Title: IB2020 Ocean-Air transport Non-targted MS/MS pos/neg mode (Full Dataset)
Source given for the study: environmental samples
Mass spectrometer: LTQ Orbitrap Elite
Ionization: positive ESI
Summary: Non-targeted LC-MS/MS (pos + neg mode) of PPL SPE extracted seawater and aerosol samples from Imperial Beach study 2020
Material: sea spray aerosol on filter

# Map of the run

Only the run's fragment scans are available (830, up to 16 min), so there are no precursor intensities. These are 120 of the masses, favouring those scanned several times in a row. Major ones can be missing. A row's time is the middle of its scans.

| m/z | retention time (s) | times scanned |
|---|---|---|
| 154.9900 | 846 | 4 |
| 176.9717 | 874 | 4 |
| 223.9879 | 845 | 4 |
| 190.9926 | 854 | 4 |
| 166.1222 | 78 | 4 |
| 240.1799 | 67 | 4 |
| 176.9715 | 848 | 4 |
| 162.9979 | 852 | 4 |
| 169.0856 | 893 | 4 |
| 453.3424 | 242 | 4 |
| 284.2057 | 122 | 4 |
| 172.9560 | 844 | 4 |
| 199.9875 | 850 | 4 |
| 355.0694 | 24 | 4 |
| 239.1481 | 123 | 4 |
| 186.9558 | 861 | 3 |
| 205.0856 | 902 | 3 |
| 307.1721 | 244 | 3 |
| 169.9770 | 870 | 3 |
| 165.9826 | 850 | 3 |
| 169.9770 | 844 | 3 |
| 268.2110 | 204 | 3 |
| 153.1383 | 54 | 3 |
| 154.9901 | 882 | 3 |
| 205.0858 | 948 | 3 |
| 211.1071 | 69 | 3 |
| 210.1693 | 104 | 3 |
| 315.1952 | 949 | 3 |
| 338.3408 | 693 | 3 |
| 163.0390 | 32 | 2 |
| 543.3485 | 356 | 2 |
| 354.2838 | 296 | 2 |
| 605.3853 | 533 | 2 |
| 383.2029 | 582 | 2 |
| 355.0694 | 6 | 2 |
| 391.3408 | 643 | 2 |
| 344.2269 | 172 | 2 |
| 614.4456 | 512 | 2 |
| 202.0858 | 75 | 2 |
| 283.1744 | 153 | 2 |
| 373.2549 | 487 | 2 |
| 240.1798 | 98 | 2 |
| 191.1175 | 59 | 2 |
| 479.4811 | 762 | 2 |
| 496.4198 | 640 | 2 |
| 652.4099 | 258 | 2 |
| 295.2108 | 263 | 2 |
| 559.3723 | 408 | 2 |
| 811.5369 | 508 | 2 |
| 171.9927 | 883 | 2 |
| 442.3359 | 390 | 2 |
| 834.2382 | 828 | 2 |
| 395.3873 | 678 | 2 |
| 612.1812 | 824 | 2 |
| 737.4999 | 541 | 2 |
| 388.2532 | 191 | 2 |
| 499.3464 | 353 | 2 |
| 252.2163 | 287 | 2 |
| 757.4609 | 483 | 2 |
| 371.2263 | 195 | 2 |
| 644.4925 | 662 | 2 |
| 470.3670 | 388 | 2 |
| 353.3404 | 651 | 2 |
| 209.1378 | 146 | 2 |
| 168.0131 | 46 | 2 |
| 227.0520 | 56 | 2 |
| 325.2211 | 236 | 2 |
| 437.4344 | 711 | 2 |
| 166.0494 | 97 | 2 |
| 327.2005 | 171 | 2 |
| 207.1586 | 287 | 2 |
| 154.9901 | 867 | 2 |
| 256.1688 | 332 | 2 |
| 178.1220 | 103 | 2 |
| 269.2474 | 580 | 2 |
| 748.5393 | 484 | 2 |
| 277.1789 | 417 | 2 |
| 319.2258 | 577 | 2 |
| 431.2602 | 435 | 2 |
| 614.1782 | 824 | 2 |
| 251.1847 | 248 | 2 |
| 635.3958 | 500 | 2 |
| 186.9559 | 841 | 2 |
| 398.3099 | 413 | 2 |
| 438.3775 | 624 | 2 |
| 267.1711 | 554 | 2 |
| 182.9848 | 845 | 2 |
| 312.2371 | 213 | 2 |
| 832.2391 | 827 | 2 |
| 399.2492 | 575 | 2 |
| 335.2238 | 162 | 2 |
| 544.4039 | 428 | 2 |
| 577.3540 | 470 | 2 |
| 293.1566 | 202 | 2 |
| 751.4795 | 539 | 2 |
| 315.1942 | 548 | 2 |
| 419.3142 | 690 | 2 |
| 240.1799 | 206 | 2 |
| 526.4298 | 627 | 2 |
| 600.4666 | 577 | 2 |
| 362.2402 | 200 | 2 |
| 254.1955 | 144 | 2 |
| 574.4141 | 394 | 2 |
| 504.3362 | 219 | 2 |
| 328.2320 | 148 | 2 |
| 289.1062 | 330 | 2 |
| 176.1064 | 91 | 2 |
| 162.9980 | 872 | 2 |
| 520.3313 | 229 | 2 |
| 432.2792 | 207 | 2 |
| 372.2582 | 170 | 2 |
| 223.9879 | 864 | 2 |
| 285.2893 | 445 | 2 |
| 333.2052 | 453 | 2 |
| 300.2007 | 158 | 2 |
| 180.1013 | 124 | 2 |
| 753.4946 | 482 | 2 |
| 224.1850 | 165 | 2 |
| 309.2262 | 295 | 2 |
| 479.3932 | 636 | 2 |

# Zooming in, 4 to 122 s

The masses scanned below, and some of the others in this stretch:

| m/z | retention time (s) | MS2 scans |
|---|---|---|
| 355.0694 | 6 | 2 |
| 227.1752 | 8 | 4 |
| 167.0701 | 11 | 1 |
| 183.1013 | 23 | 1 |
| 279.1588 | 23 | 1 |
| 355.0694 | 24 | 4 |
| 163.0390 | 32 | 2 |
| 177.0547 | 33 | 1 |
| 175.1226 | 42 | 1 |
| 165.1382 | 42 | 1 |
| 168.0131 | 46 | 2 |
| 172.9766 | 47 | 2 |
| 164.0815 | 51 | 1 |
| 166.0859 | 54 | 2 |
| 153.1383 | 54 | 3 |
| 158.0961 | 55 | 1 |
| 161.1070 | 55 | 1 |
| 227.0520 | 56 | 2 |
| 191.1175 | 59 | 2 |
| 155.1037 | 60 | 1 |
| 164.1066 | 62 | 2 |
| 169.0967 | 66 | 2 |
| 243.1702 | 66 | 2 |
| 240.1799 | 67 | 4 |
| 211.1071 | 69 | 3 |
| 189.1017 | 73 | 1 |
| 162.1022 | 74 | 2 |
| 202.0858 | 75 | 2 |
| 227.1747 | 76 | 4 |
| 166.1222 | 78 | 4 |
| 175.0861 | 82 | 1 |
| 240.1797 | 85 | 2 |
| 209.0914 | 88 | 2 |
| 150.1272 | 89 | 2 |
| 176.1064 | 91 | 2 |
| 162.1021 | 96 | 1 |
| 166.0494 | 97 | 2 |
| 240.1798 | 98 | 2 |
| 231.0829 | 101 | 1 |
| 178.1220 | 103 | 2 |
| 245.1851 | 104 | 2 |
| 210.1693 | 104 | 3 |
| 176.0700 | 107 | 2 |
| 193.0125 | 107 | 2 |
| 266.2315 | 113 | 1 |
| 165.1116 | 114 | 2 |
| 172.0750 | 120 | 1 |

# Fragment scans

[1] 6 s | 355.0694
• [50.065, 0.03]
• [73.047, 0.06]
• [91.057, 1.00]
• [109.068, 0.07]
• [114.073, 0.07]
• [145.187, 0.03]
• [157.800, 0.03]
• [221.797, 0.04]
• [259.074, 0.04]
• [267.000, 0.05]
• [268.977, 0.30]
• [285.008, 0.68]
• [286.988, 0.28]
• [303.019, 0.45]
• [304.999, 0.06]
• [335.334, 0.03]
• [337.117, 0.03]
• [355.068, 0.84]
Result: Reads as siloxane background ion. A better scan would help confirm this. Confidence 0.93.

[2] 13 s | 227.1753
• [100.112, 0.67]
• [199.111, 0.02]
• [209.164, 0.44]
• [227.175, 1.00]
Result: [M+H]+ of C12H22N2O2; best candidate, uncertain: 1,8-diazacyclotetradecane-2,7-dione, O=C1CCCCC(=O)NCCCCCCN1. Confidence 0.63.
Candidates for C12H22N2O2 [M+H]+, with the chance of each: 63% 1,8-diazacyclotetradecane-2,7-dione, O=C1CCCCC(=O)NCCCCCCN1; 37% other
Annotated peaks: 227.175: C12H23N2O2+ (precursor); 209.164: C12H21N2O+ (H2O lost); 100.112: C6H14N+

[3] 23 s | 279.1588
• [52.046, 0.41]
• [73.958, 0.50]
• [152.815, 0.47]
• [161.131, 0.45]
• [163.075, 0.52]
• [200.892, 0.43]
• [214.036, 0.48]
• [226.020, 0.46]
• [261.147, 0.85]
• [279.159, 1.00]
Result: The ion is C16H23O4+. A better scan would help confirm this.

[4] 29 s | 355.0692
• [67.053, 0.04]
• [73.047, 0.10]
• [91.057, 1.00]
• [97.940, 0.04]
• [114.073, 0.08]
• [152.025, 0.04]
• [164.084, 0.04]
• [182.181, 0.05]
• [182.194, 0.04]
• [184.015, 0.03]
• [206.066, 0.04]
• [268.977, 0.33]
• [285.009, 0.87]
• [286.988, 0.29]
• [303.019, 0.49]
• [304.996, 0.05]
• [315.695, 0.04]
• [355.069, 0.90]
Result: Reads as siloxane background ion. A better scan would help confirm this. Confidence 0.93.

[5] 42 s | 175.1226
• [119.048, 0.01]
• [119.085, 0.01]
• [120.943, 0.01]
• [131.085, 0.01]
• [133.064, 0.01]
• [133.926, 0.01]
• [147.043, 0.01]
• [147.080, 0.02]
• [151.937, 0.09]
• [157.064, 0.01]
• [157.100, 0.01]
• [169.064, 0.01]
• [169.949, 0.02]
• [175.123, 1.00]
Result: Fragments with one fitting formula: 119.085 C9H11+. No formula scored well. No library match.

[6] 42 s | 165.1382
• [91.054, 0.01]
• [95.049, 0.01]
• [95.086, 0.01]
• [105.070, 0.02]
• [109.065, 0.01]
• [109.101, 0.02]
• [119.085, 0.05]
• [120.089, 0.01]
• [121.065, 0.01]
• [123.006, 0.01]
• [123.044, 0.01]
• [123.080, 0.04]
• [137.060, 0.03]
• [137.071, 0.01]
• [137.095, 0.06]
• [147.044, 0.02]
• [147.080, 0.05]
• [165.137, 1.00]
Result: Fragments with one fitting formula: 119.085 C9H11+, 109.101 C8H13+, 105.070 C8H9+, 95.086 C7H11+, 91.054 C7H7+. Possible markers: 91.054 (benzyl or tropylium). No formula scored well. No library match.

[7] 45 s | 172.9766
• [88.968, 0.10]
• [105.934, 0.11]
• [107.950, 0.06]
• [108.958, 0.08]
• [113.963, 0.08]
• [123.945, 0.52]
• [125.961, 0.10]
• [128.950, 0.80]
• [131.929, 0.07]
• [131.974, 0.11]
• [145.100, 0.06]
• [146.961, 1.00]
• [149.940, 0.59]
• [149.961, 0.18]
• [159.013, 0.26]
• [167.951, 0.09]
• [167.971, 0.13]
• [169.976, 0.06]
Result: Reads as inorganic or metal-containing ion. Confidence 0.80.

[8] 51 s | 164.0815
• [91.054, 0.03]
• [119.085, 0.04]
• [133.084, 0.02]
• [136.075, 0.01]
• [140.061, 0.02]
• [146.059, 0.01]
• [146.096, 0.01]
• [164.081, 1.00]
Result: Fragments with one fitting formula: 136.075 C8H10NO+, 119.085 C9H11+, 91.054 C7H7+. Possible markers: 136.075 (tyrosine immonium), 91.054 (benzyl or tropylium). No formula scored well. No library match.

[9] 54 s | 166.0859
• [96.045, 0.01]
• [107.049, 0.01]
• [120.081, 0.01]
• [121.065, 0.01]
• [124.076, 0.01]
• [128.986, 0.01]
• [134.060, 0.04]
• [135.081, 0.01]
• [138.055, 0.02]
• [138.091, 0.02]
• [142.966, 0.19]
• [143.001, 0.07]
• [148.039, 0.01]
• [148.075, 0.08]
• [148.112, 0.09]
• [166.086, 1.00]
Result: C9H12NO2+; most likely C9H11NO2 as [M+H]+. No structure assigned.

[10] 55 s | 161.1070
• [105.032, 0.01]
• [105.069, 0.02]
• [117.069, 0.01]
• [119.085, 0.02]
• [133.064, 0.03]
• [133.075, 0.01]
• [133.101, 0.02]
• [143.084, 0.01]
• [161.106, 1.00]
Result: The ion is C10H13N2+.

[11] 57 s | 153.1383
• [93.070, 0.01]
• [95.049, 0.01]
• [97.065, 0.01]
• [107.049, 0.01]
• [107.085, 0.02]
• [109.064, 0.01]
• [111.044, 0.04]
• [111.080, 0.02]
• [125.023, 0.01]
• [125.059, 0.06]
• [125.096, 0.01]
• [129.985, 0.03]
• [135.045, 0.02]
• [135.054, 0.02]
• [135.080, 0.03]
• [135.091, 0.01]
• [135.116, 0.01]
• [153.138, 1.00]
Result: Best ion formula, uncertain: C9H17N2+. The call may need more than this one scan.

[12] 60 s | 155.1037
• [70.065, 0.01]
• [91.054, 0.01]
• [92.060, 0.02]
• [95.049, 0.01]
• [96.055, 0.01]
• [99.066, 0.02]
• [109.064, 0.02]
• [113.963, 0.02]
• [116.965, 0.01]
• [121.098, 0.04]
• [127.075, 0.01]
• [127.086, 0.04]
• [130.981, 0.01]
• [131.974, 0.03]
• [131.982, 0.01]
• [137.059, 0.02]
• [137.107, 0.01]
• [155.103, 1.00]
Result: Fragments with one fitting formula: 127.086 C6H11N2O+, 109.064 C7H9O+, 99.066 C3H7N4+, 96.055 C4H6N3+, 95.049 C6H7O+. No formula scored well. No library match.

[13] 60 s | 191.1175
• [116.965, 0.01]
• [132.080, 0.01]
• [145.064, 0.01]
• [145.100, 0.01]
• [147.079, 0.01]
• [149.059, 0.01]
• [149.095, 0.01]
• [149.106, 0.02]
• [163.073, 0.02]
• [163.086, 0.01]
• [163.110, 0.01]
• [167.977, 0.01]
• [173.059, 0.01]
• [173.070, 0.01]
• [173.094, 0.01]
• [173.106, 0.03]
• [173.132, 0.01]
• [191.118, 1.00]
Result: Precursor loses H2O to 173.106, C2H4 to 163.086, C2H2O to 149.106. Fragments with one fitting formula: 163.086 C9H11N2O+. No formula scored well. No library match.

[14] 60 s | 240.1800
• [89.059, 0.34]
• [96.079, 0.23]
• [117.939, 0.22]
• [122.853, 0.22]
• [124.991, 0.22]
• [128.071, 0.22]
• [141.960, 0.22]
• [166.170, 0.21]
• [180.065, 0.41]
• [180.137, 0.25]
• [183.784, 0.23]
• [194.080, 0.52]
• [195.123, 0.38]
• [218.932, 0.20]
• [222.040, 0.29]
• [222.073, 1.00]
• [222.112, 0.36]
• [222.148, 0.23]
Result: The ion is C10H26NO5+. A better scan would help confirm this.

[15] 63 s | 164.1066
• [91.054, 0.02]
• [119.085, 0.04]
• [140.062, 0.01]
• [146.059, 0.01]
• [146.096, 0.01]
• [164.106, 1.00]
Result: C10H14NO+; most likely C10H13NO as [M+H]+. No structure assigned. Confidence 0.86.
Candidates for C10H13NO [M+H]+, with the chance of each: 27% Formetorex, CC(Cc1ccccc1)NC=O; 73% other
Annotated peaks: 164.106: C10H14NO+ (precursor); 146.096: C10H12N+ (H2O lost); 119.085: C9H11+ (CH3NO lost); 91.054: C7H7+ (C3H7NO lost)

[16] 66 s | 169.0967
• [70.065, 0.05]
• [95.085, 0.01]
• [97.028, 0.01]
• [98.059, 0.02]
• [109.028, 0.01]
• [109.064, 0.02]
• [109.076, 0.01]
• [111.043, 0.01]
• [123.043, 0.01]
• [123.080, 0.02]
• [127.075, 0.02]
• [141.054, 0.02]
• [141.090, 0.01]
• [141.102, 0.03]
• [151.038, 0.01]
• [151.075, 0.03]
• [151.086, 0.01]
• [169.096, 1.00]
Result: C8H13N2O2+; most likely C8H12N2O2 as [M+H]+. No structure assigned. Confidence 0.85.
Candidates for C8H12N2O2 [M+H]+, with the chance of each: 47% Cyclo(-Ala-Pro), CC1N=C(O)C2CCCN2C1=O; 53% other
Annotated peaks: 169.096: C8H13N2O2+ (precursor); 151.086: C8H11N2O+ (H2O lost); 141.102: C7H13N2O+ (CO lost); 127.075: C7H11O2+ (CH2N2 lost); 123.043: C7H7O2+ (CH6N2 lost); 111.043: C6H7O2+ (C2H6N2 lost); 109.076: C6H9N2+ (C2H4O2 lost); 109.064: C7H9O+ (CH4N2O lost); 109.028: C6H5O2+ (C2H8N2 lost); 98.059: C5H8NO+ (C3H5NO lost); 97.028: C5H5O2+ (C3H8N2 lost); 95.085: C7H11+ (CH2N2O2 lost); 70.065: C4H8N+ (C4H5NO2 lost)

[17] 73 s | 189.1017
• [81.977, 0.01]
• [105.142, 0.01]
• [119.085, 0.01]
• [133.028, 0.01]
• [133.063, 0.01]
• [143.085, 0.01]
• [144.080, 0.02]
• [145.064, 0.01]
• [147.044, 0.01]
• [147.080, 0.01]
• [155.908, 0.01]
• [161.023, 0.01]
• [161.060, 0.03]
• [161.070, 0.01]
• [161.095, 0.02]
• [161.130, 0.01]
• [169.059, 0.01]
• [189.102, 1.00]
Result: Precursor loses C2H4 to 161.070, CH3NO to 144.080. Fragments with one fitting formula: 161.095 C11H13O+, 144.080 C10H10N+, 143.085 C11H11+. No formula scored well. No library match.

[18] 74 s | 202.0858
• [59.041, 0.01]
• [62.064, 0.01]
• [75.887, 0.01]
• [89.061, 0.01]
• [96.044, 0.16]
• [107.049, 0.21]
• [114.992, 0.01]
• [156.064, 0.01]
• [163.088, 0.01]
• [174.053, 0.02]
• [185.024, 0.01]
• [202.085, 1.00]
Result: Best ion formula, uncertain: C12H12NO2+. May be an in-source fragment. Confidence 0.81.
Annotated peaks: 202.085: C12H12NO2+ (precursor); 107.049: C7H7O+ (C5H5NO lost); 96.044: C5H6NO+

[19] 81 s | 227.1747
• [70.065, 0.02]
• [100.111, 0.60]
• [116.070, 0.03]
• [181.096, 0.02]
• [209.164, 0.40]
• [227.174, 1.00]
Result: [M+H]+ of C12H22N2O2; best candidate, uncertain: 1,8-diazacyclotetradecane-2,7-dione, O=C1CCCCC(=O)NCCCCCCN1. Confidence 0.62.
Candidates for C12H22N2O2 [M+H]+, with the chance of each: 62% 1,8-diazacyclotetradecane-2,7-dione, O=C1CCCCC(=O)NCCCCCCN1; 38% other
Annotated peaks: 227.174: C12H23N2O2+ (precursor); 209.164: C12H21N2O+ (H2O lost); 116.070: C5H10NO2+; 100.111: C6H14N+

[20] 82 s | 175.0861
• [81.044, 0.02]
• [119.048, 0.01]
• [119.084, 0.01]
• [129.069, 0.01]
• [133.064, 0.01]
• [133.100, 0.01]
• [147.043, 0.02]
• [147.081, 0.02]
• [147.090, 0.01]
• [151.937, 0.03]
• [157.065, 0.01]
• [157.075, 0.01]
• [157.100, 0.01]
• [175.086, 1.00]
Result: The ion is C10H11N2O+. A better scan would help confirm this.

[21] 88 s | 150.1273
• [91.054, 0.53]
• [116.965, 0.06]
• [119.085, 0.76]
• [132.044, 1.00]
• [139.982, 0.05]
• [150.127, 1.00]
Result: The ion is C10H16N+. Confidence 1.00.
Annotated peaks: 150.127: C10H16N+ (precursor); 119.085: C9H11+ (CH5N lost); 91.054: C7H7+ (C3H9N lost)

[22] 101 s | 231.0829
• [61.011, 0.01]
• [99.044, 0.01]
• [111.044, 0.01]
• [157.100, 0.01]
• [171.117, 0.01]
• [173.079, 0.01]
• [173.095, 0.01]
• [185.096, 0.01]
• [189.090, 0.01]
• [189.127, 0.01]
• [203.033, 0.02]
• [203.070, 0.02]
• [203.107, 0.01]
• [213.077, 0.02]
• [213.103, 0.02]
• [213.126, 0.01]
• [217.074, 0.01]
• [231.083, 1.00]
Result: Best ion formula, uncertain: C8H16NaO6+. A better scan would help confirm this.

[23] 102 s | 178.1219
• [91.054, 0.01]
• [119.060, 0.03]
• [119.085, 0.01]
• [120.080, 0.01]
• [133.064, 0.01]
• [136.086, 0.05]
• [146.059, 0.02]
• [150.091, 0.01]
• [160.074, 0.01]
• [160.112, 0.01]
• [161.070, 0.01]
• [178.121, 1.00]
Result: Best ion formula, uncertain: C11H16NO+.

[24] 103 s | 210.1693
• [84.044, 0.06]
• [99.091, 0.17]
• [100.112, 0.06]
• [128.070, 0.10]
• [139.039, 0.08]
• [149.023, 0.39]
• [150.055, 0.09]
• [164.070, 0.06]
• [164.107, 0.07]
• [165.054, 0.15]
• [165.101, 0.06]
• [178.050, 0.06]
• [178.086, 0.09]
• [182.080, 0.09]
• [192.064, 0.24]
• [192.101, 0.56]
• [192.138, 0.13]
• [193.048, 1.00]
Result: Fragments with one fitting formula: 99.091 C5H11N2+. No formula scored well. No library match.

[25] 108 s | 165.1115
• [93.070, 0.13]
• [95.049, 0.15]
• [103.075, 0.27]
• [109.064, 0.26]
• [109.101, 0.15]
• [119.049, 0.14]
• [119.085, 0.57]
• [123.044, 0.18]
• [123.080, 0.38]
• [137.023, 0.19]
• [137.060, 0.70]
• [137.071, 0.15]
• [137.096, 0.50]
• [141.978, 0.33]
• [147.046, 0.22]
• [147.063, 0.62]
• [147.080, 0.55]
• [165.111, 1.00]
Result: The ion is C7H17O4+. A better scan would help confirm this.

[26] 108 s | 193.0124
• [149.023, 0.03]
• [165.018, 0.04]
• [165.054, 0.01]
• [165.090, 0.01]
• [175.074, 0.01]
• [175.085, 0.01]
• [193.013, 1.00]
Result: C9H5O5+; most likely C9H4O5 as [M+H]+. No structure assigned. Confidence 0.80.
Candidates, with the chance of each: 41% Trimellitic anhydride, O=C(O)c1ccc2c(c1)C(=O)OC2=O as [M+H]+; 5% 3H-furo[3,4-f][1,2]benzodioxole-5,7-dione, O=C1OC(=O)c2cc3c(cc21)COO3 as [M+H]+; 5% Trimesic acid, O=C(O)c1cc(C(=O)O)cc(C(=O)O)c1 as [M+H-H2O]+; 4% 1,2,4-Benzenetricarboxylic acid, O=C(O)c1ccc(C(=O)O)c(C(=O)O)c1 as [M+H-H2O]+; 45% other
Annotated peaks: 193.013: C9H5O5+ (precursor); 165.018: C8H5O4+ (CO lost); 149.023: C8H5O3+ (CO2 lost)

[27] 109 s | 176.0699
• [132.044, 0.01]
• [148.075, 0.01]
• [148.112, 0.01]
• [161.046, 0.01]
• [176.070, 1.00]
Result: C10H10NO2+; most likely C10H9NO2 as [M+H]+. No structure assigned. Confidence 0.70.
Candidates for C10H9NO2 [M+H]+, with the chance of each: 10% 4-Hydroxy-1-methyl-2-quinolone, Cn1c(=O)cc(O)c2ccccc21; 3% 4-Methoxy-1H-quinolin-2-one, COc1cc(O)nc2ccccc12; 87% other
Annotated peaks: 176.070: C10H10NO2+ (precursor); 161.046: C9H7NO2+•; 148.075: C9H10NO+ (CO lost); 132.044: C8H6NO+ (C2H4O lost)

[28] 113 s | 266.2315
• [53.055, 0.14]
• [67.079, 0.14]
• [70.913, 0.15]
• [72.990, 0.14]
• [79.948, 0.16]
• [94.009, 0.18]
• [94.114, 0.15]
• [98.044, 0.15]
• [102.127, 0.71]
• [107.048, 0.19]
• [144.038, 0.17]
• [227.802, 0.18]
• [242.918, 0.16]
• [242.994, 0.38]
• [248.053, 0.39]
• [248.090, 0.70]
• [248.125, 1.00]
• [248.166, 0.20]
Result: Fragments with one fitting formula: 102.127 C6H16N+. No formula scored well. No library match.

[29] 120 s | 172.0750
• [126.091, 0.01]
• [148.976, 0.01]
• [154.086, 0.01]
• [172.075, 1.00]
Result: Best ion formula, uncertain: C11H10NO+. This ion alone may not settle the call.

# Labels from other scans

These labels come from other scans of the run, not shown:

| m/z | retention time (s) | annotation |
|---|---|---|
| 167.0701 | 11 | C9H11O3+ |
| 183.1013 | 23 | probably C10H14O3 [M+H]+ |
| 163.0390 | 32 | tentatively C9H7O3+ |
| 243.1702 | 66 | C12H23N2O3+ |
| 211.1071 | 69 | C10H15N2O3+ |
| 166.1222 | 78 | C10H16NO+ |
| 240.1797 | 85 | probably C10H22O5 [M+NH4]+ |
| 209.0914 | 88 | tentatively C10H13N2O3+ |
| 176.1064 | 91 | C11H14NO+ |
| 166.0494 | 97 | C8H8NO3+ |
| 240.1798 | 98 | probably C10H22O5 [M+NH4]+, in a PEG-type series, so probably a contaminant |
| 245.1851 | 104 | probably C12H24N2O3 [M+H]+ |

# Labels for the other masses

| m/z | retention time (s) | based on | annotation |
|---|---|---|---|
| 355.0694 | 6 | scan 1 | probably a siloxane background ion |
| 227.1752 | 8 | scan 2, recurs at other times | tentatively 1,8-diazacyclotetradecane-2,7-dione, C12H22N2O2 [M+H]+, usually a lab contaminant (perhaps background, or a peak's tail) |
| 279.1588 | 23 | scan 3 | probably C16H23O4+ |
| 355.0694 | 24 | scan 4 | probably a siloxane background ion |
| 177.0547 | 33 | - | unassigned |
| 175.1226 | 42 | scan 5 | unassigned |
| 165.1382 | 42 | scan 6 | unassigned |
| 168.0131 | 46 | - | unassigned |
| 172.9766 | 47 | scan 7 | probably an inorganic or metal-containing ion |
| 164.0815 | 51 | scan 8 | unassigned |
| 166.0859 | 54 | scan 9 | probably C9H11NO2 [M+H]+ |
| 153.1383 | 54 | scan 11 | tentatively C9H17N2+ |
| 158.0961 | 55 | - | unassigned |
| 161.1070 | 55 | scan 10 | probably C10H13N2+ |
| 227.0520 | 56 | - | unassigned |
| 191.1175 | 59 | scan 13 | unassigned |
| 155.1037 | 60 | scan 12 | unassigned |
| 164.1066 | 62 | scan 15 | probably C10H13NO [M+H]+ |
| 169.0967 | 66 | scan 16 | probably C8H12N2O2 [M+H]+ |
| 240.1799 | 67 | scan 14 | probably C10H26NO5+ |
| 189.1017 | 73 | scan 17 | unassigned |
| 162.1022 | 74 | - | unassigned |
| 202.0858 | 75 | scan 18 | tentatively C12H12NO2+ |
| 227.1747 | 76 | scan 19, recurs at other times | tentatively 1,8-diazacyclotetradecane-2,7-dione, C12H22N2O2 [M+H]+, usually a lab contaminant (perhaps background, or a peak's tail) |
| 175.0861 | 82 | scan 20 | probably C10H11N2O+ |
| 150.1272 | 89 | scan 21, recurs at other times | C10H16N+ (perhaps background, or a peak's tail) |
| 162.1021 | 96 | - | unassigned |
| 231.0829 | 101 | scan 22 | tentatively C8H16NaO6+ |
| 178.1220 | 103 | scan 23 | tentatively C11H16NO+ |
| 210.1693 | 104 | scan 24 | unassigned |
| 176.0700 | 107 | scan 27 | probably C10H9NO2 [M+H]+ |
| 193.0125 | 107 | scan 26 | probably C9H4O5 [M+H]+ |
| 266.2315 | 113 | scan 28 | unassigned |
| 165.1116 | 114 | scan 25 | probably C7H17O4+ |
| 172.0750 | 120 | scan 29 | tentatively C11H10NO+ |